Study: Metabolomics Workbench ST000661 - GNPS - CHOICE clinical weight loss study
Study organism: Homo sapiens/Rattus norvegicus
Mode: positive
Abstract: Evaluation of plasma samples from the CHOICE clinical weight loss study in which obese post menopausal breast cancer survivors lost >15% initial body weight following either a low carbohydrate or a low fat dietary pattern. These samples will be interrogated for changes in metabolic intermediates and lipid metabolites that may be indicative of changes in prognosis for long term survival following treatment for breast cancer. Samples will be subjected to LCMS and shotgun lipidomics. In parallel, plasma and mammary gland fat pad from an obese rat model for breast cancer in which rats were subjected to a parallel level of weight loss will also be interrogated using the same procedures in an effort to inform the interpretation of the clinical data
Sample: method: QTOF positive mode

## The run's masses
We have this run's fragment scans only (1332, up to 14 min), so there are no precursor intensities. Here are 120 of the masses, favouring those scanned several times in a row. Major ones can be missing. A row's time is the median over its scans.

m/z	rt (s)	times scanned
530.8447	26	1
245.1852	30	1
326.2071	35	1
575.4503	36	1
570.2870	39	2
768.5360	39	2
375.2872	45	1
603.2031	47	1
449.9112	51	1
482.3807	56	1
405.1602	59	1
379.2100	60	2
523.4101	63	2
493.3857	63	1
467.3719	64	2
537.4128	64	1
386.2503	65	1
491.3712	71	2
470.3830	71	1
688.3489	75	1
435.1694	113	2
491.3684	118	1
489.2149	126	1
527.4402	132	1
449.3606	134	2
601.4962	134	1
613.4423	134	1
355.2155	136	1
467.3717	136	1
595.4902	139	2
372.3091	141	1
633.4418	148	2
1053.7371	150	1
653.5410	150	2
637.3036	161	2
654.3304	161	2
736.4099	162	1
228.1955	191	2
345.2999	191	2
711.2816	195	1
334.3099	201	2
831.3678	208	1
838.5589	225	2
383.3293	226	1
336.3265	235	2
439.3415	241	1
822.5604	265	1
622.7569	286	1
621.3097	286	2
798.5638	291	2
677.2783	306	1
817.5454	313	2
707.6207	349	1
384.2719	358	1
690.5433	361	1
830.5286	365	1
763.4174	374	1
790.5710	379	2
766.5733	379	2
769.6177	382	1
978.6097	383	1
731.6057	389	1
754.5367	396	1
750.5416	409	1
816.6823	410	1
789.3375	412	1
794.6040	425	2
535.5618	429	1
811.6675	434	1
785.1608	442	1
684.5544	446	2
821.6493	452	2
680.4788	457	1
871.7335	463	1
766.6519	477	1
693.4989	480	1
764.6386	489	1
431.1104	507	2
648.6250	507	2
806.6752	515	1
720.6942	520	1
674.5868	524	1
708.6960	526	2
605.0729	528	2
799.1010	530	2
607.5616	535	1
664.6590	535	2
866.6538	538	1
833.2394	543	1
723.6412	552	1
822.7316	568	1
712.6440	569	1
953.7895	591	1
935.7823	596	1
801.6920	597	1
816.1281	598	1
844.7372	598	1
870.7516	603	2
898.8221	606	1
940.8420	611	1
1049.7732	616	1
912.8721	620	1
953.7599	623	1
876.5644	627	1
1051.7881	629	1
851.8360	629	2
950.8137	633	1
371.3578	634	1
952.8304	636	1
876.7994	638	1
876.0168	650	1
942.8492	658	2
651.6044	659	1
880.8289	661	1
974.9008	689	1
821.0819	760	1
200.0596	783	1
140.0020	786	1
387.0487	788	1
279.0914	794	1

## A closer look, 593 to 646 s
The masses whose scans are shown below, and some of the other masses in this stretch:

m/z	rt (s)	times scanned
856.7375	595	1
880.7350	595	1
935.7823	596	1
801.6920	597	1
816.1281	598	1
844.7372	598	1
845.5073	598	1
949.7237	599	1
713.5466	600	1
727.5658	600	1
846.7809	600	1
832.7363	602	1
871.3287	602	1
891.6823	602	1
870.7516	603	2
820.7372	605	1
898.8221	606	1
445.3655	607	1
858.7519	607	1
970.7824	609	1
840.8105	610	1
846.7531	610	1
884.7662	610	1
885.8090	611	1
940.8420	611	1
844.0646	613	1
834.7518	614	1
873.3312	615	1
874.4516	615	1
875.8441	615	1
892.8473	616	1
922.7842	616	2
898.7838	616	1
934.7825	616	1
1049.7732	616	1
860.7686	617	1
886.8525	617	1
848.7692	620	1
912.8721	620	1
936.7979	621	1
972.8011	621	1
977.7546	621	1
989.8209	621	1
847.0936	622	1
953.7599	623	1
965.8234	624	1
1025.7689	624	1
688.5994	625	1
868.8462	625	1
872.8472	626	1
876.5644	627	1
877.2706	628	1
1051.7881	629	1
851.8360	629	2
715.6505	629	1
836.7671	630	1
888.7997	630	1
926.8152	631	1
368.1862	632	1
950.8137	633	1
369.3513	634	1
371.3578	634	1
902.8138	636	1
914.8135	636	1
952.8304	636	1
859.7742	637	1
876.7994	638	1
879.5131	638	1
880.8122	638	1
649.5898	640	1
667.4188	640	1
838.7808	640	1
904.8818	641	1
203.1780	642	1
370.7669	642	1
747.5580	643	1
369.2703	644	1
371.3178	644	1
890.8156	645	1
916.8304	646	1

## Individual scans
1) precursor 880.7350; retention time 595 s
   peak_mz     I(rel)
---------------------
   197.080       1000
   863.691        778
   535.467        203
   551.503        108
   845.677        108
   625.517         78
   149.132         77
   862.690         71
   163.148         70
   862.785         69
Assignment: Likely formula C56H94O6 ([M+NH4]+, ion C56H98NO6+). Estimated probability 0.89. Likely class: Glycerolipids. This scan alone may not settle the call.
Peak assignments: 625.517 = C41H69O4+ | 551.503 = C35H67O4+ | 197.080 = C10H13O4+ | 163.148 = C12H19+ | 149.132 = C11H17+

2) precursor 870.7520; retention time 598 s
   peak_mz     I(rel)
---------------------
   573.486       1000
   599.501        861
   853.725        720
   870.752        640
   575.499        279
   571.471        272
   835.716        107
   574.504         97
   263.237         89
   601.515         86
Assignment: Level 3: TG 52:5 | C55H96O6 | [M+NH4]+. Only the total of carbons and double bonds is known.
Peak assignments: 870.752 = precursor | 853.725 = C55H97O6+ loss of NH3 | 835.716 = C55H95O5+ loss of H2O + NH3 | 599.501 = C39H67O4+ | 574.504 = C33H68NO6+ | 573.486 = C37H65O4+ | 571.471 = C37H63O4+ | 263.237 = C18H31O+

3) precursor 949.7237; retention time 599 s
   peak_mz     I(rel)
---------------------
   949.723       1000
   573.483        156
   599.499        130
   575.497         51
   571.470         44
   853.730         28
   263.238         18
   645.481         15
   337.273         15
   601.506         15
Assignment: Best ion formula, uncertain: C61H98NaO6+.
Peak assignments: 949.723 = precursor | 599.499 = C37H68NaO4+ | 573.483 = C35H66NaO4+ | 337.273 = C21H37O3+ | 263.238 = C18H31O+

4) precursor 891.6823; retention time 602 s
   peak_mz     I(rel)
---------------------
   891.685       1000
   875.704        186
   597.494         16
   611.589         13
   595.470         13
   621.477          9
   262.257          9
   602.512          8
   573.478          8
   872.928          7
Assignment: Comes out with scan 2, and together they fit one molecule, C55H96O6, as [M+NH4]+ there and [M+K]+ here. The ion is then C55H96KO6+.

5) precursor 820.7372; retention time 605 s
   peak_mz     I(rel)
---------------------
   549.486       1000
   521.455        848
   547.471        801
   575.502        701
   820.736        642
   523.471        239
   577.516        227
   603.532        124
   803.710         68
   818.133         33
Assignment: triacylglycerol; TG 48:2; C51H94O6; [M+NH4]+. Sum composition; the individual chains are not resolved.
Peak assignments: 820.736 = precursor | 803.710 = C51H95O6+ loss of NH3 | 603.532 = C39H71O4+ | 575.502 = C37H67O4+ | 549.486 = C35H65O4+ | 547.471 = C35H63O4+ | 523.471 = C33H63O4+ | 521.455 = C33H61O4+

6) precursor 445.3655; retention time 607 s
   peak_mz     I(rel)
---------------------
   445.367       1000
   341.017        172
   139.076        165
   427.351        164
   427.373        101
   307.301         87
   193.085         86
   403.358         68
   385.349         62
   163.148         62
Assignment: Composition C29H49O3+; not identified further. This scan alone may not settle the call.

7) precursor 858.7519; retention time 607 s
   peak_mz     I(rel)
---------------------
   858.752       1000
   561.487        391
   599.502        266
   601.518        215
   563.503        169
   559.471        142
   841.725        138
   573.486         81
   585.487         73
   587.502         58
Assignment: Lipid: TG 51:4 (C54H96O6, [M+NH4]+).
Peak assignments: 858.752 = precursor | 841.725 = C54H97O6+ loss of NH3 | 601.518 = C39H69O4+ | 599.502 = C39H67O4+ | 587.502 = C38H67O4+ | 585.487 = C38H65O4+ | 573.486 = C37H65O4+ | 563.503 = C36H67O4+ | 561.487 = C36H65O4+ | 559.471 = C36H63O4+

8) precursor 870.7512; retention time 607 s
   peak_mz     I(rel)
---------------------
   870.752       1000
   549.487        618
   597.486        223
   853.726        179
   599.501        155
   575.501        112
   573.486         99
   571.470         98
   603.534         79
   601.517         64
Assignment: Lipid: TG 52:5 (C55H96O6, [M+NH4]+). Only the total of carbons and double bonds is known.
Peak assignments: 870.752 = precursor | 853.726 = C55H97O6+ loss of NH3 | 603.534 = C39H71O4+ | 601.517 = C39H69O4+ | 599.501 = C39H67O4+ | 597.486 = C39H65O4+ | 575.501 = C37H67O4+ | 573.486 = C37H65O4+ | 571.470 = C37H63O4+ | 549.487 = C35H65O4+

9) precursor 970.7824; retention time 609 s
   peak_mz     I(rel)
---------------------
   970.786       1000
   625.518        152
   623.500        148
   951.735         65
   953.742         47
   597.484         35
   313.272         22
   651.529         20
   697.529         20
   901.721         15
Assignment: Best ion formula, uncertain: C63H104NO6+.

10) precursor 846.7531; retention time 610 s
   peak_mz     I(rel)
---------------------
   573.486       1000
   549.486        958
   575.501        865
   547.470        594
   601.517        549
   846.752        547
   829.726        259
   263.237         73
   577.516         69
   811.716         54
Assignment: triacylglycerol; TG 50:3; C53H96O6; [M+NH4]+. Only the total of carbons and double bonds is known.
Peak assignments: 846.752 = precursor | 829.726 = C53H97O6+ loss of NH3 | 811.716 = C53H95O5+ loss of H2O + NH3 | 601.517 = C39H69O4+ | 575.501 = C37H67O4+ | 573.486 = C37H65O4+ | 549.486 = C35H65O4+ | 547.470 = C35H63O4+ | 263.237 = C18H31O+

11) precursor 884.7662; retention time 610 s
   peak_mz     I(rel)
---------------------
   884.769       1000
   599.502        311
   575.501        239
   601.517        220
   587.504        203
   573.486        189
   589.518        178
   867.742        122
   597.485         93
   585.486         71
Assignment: Lipid: TG 53:5 (C56H98O6, [M+NH4]+). Only the total of carbons and double bonds is known.
Peak assignments: 884.769 = precursor | 867.742 = C56H99O6+ loss of NH3 | 601.517 = C39H69O4+ | 599.502 = C39H67O4+ | 597.485 = C39H65O4+ | 589.518 = C38H69O4+ | 587.504 = C38H67O4+ | 585.486 = C38H65O4+ | 575.501 = C37H67O4+ | 573.486 = C37H65O4+

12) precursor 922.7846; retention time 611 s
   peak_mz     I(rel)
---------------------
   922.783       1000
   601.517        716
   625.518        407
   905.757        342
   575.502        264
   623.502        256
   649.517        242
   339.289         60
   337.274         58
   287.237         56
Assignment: [M+NH4]+ of TG 56:7, C59H100O6 (rule-based lipid annotation). Sum composition; the individual chains are not resolved.
Peak assignments: 922.783 = precursor | 905.757 = C59H101O6+ loss of NH3 | 649.517 = C43H69O4+ | 625.518 = C41H69O4+ | 623.502 = C41H67O4+ | 601.517 = C39H69O4+ | 575.502 = C37H67O4+ | 339.289 = C21H39O3+ | 337.274 = C21H37O3+ | 287.237 = C20H31O+

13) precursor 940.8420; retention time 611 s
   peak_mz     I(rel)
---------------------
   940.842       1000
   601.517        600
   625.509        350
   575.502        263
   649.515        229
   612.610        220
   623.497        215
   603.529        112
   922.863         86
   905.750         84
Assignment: Best ion formula, uncertain: C61H111O6+. The selected precursor is its M+1 isotope peak.

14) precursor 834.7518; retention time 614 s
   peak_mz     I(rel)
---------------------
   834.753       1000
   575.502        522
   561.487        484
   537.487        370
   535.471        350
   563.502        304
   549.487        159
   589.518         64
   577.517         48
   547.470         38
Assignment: Lipid: TG 49:2 (C52H96O6, [M+NH4]+). Sum composition; the individual chains are not resolved.
Peak assignments: 834.753 = precursor | 589.518 = C38H69O4+ | 577.517 = C37H69O4+ | 575.502 = C37H67O4+ | 563.502 = C36H67O4+ | 561.487 = C36H65O4+ | 549.487 = C35H65O4+ | 547.470 = C35H63O4+ | 537.487 = C34H65O4+ | 535.471 = C34H63O4+

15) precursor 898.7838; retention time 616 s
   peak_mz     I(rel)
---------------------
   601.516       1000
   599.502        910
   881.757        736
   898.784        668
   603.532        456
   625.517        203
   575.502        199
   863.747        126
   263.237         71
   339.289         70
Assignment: triacylglycerol; TG 54:5; C57H100O6; [M+NH4]+. Sum composition; the individual chains are not resolved.
Peak assignments: 898.784 = precursor | 881.757 = C57H101O6+ loss of NH3 | 863.747 = C57H99O5+ loss of H2O + NH3 | 625.517 = C41H69O4+ | 601.516 = C39H69O4+ | 599.502 = C39H67O4+ | 575.502 = C37H67O4+ | 339.289 = C21H39O3+ | 263.237 = C18H31O+

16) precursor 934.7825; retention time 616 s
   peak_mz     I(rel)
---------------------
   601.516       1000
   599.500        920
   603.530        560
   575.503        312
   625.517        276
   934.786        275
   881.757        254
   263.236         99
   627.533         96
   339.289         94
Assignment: Lipid: TG 57:8 (C60H100O6, [M+NH4]+).
Peak assignments: 934.786 = precursor | 881.757 = C57H101O6+ loss of C3H3N | 627.533 = C41H71O4+ | 625.517 = C41H69O4+ | 575.503 = C37H67O4+ | 339.289 = C21H39O3+ | 263.236 = C18H31O+

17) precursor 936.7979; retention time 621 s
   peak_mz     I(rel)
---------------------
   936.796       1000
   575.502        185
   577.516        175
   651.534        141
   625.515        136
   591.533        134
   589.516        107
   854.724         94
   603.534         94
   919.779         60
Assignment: Composition C60H106NO6+; not identified further. Estimated probability 0.97. Likely class: Glycerolipids.
Peak assignments: 936.796 = precursor | 919.779 = C60H103O6+ loss of NH3 | 854.724 = C54H96NO6+ loss of C6H10 | 651.534 = C43H71O4+ | 603.534 = C39H71O4+ | 591.533 = C38H71O4+ | 575.502 = C37H67O4+

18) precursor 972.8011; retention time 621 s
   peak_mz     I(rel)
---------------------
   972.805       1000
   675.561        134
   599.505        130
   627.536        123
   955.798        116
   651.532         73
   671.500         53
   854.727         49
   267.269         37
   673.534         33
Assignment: Composition C63H106NO6+; not identified further. Estimated probability 0.97. Likely class: Glycerolipids. This scan alone may not settle the call.
Peak assignments: 972.805 = precursor | 955.798 = C63H105NO5+• | 854.727 = C54H96NO6+ | 675.561 = C45H73NO3+• | 651.532 = C43H71O4+ | 627.536 = C41H71O4+ | 599.505 = C39H67O4+ | 267.269 = C18H35O+

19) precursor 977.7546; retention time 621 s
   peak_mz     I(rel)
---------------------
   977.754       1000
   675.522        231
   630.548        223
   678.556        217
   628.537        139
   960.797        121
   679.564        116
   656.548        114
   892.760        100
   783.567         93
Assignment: Composition C63H102NaO6+; not identified further. Estimated probability 0.98. Likely class: Glycerolipids. This ion alone may not settle the call.
Peak assignments: 977.754 = precursor | 656.548 = C44H73NaO2+•

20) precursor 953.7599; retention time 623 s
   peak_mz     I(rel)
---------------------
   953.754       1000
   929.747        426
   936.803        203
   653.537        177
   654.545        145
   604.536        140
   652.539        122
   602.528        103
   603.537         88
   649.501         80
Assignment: Best ion formula, uncertain: C61H102NaO6+. This scan alone may not settle the call.

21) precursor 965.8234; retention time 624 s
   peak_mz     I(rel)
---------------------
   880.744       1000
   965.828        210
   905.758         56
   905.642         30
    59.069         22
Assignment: Best ion formula, uncertain: C61H109N2O6+. This ion alone may not settle the call.

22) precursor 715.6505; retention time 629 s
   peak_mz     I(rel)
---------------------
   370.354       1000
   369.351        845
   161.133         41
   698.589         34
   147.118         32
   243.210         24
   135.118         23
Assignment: Candidate ion formulas, none certain: C42H87N2O6+, score 0.09. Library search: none.

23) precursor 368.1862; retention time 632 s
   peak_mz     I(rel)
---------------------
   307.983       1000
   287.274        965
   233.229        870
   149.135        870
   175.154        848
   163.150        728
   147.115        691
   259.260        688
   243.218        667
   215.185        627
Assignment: Best ion formula, uncertain: C22H26NO4+. This scan alone may not settle the call. Much of the strong signal is not assigned to this ion.

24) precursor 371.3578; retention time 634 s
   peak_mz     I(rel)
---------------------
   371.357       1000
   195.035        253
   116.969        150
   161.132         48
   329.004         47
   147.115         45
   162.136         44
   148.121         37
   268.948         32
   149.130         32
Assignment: Fragments with one fitting formula: 161.132 C12H17+. No formula scored well. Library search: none.

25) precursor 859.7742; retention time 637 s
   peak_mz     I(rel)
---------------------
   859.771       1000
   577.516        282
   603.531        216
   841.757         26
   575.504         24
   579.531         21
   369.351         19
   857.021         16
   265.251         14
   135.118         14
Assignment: Best ion formula, uncertain: C55H103O6+.
Peak assignments: 859.771 = precursor | 577.516 = C37H69O4+ | 575.504 = C37H67O4+ | 369.351 = C27H45+

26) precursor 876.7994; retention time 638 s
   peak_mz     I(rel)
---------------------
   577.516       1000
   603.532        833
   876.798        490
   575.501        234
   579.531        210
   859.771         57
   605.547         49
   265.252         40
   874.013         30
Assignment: Lipid: TG 52:2 (C55H102O6, [M+NH4]+). Sum composition; the individual chains are not resolved.
Peak assignments: 876.798 = precursor | 859.771 = C55H103O6+ loss of NH3 | 577.516 = C37H69O4+ | 575.501 = C37H67O4+ | 265.252 = C18H33O+

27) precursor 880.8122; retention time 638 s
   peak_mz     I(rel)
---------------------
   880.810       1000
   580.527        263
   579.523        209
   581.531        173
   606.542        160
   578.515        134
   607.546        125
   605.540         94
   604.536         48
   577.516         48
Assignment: Best ion formula, uncertain: C55H108NO6+. The selected precursor is its M+2 isotope peak. Estimated probability 0.72.

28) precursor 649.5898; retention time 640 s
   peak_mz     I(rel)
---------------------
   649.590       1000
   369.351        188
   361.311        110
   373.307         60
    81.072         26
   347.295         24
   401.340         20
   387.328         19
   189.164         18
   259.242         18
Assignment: Tentatively the lipid CE 18:2 (C45H76O2, [M+H]+). Estimated probability 0.55.
Peak assignments: 649.590 = precursor | 401.340 = C27H45O2+ | 369.351 = C27H45+ | 361.311 = C24H41O2+ | 347.295 = C23H39O2+ | 259.242 = C19H31+ | 189.164 = C14H21+

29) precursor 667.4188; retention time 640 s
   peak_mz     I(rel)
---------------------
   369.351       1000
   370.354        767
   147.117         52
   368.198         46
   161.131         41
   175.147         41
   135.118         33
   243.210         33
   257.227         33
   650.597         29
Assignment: [M+H]+ of C40H58O8; a weak lead is CC(C)CCCC(C)C1CCC2C3CC=C4CC(OC(=O)CCC(=O)OCOC(=O)Oc5ccc(CO)cc5)CCC4(C)C3CCC12C or something close to it. Estimated probability 0.50. Likely class: Steroids and steroid derivatives.
Chance of each structure for C40H58O8 [M+H]+: CC(C)CCCC(C)C1CCC2C3CC=C4CC(OC(=O)CCC(=O)OCOC(=O)Oc5ccc(CO)cc5)CCC4(C)C3CCC12C (0.40) | not listed (0.60)
Peak assignments: 369.351 = C27H45+ | 147.117 = C11H15+

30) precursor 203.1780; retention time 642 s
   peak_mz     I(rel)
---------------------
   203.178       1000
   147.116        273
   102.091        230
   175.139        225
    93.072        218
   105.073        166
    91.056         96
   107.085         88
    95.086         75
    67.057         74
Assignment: Composition C15H23+; not identified further. This scan alone may not settle the call.

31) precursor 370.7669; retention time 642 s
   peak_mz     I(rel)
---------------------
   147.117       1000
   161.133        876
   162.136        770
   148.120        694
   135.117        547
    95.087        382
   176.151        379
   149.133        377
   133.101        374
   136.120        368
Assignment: Fragments with one fitting formula: 161.133 C12H17+, 149.133 C11H17+, 147.117 C11H15+, 135.117 C10H15+, 133.101 C10H13+. No formula scored well. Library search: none.

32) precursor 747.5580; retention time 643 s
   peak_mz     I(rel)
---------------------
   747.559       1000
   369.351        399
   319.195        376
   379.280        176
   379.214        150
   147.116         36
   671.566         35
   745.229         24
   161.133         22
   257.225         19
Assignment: Fragments with one fitting formula: 161.133 C12H17+, 147.116 C11H15+. No formula scored well. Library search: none.

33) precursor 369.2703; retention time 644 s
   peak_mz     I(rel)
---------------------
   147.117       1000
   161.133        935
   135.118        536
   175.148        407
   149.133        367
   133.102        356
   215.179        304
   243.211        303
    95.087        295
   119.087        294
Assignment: Fragments with one fitting formula: 161.133 C12H17+, 149.133 C11H17+, 147.117 C11H15+, 135.118 C10H15+, 133.102 C10H13+. No formula scored well. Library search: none.

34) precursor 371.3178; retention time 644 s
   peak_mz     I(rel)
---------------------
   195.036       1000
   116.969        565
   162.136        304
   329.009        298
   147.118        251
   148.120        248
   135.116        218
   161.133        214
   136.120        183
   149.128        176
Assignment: Fragments with one fitting formula: 161.133 C12H17+, 149.128 C6H17N2O2+, 135.116 C10H15+. No formula scored well. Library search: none.

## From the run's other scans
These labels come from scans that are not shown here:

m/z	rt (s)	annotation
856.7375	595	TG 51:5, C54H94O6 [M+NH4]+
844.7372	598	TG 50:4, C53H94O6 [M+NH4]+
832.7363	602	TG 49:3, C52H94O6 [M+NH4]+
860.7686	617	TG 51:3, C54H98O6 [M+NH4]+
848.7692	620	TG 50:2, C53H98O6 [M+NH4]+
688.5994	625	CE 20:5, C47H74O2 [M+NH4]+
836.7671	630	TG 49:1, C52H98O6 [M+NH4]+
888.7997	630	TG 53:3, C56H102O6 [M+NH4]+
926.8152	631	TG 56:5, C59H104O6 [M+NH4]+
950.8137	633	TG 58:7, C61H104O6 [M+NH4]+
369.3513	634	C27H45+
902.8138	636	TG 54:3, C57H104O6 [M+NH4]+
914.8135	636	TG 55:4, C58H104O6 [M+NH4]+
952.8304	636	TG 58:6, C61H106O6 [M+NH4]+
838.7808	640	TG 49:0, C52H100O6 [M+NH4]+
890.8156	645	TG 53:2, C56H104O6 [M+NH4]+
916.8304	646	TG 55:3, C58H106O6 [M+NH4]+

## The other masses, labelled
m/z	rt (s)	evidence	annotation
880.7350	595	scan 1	probably C56H94O6 [M+NH4]+
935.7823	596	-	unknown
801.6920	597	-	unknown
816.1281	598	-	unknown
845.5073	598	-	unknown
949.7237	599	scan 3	tentatively C61H98NaO6+
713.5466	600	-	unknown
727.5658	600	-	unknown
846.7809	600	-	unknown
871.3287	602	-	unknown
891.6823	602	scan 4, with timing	probably [M+K]+ of the molecule that gives 870.7516 (TG 52:5)
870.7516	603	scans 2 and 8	TG 52:5, C55H96O6 [M+NH4]+
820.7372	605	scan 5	TG 48:2, C51H94O6 [M+NH4]+
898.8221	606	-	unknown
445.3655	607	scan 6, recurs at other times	probably C29H49O3+ (perhaps background, or a peak's tail)
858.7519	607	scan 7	TG 51:4, C54H96O6 [M+NH4]+
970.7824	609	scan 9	tentatively C63H104NO6+
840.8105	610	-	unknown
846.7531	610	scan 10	TG 50:3, C53H96O6 [M+NH4]+
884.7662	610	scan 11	TG 53:5, C56H98O6 [M+NH4]+
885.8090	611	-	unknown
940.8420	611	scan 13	perhaps an isotope peak of C61H111O6+
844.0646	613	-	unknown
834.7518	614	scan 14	TG 49:2, C52H96O6 [M+NH4]+
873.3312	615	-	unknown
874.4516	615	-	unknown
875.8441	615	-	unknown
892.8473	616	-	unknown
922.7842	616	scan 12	TG 56:7, C59H100O6 [M+NH4]+
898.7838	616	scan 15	TG 54:5, C57H100O6 [M+NH4]+
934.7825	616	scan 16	TG 57:8, C60H100O6 [M+NH4]+
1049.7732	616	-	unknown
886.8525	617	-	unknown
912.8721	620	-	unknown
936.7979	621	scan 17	C60H106NO6+
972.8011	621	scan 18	probably C63H106NO6+
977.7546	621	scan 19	probably C63H102NaO6+
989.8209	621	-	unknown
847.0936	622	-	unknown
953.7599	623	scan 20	tentatively C61H102NaO6+
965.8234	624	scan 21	tentatively C61H109N2O6+
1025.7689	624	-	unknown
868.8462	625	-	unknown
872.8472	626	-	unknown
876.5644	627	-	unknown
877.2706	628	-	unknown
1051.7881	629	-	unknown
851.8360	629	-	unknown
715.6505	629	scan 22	unknown
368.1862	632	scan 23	tentatively C22H26NO4+ (the spectrum may be mixed)
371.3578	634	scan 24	unknown
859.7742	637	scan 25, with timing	probably [M+H]+ of the molecule that gives 876.7994 (TG 52:2)
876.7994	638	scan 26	TG 52:2, C55H102O6 [M+NH4]+
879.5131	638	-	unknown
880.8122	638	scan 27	perhaps an isotope peak of C55H108NO6+
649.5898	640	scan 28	tentatively CE 18:2, C45H76O2 [M+H]+
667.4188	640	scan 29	tentatively CC(C)CCCC(C)C1CCC2C3CC=C4CC(OC(=O)CCC(=O)OCOC(=O)Oc5ccc(CO)cc5)CCC4(C)C3CCC12C or an isomer, C40H58O8 [M+H]+
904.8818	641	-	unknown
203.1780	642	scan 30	probably C15H23+
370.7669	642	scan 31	unknown
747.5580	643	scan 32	unknown
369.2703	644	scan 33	unknown
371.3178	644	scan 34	unknown

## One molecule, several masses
- At 603 s, 2 masses probably come from one molecule, TG 52:5 (C55H96O6): 870.7516 [M+NH4]+ and 891.6823 [M+K]+.
- At 638 s, 2 masses probably come from one molecule, TG 52:2 (C55H102O6): 876.7994 [M+NH4]+ and 859.7742 [M+H]+.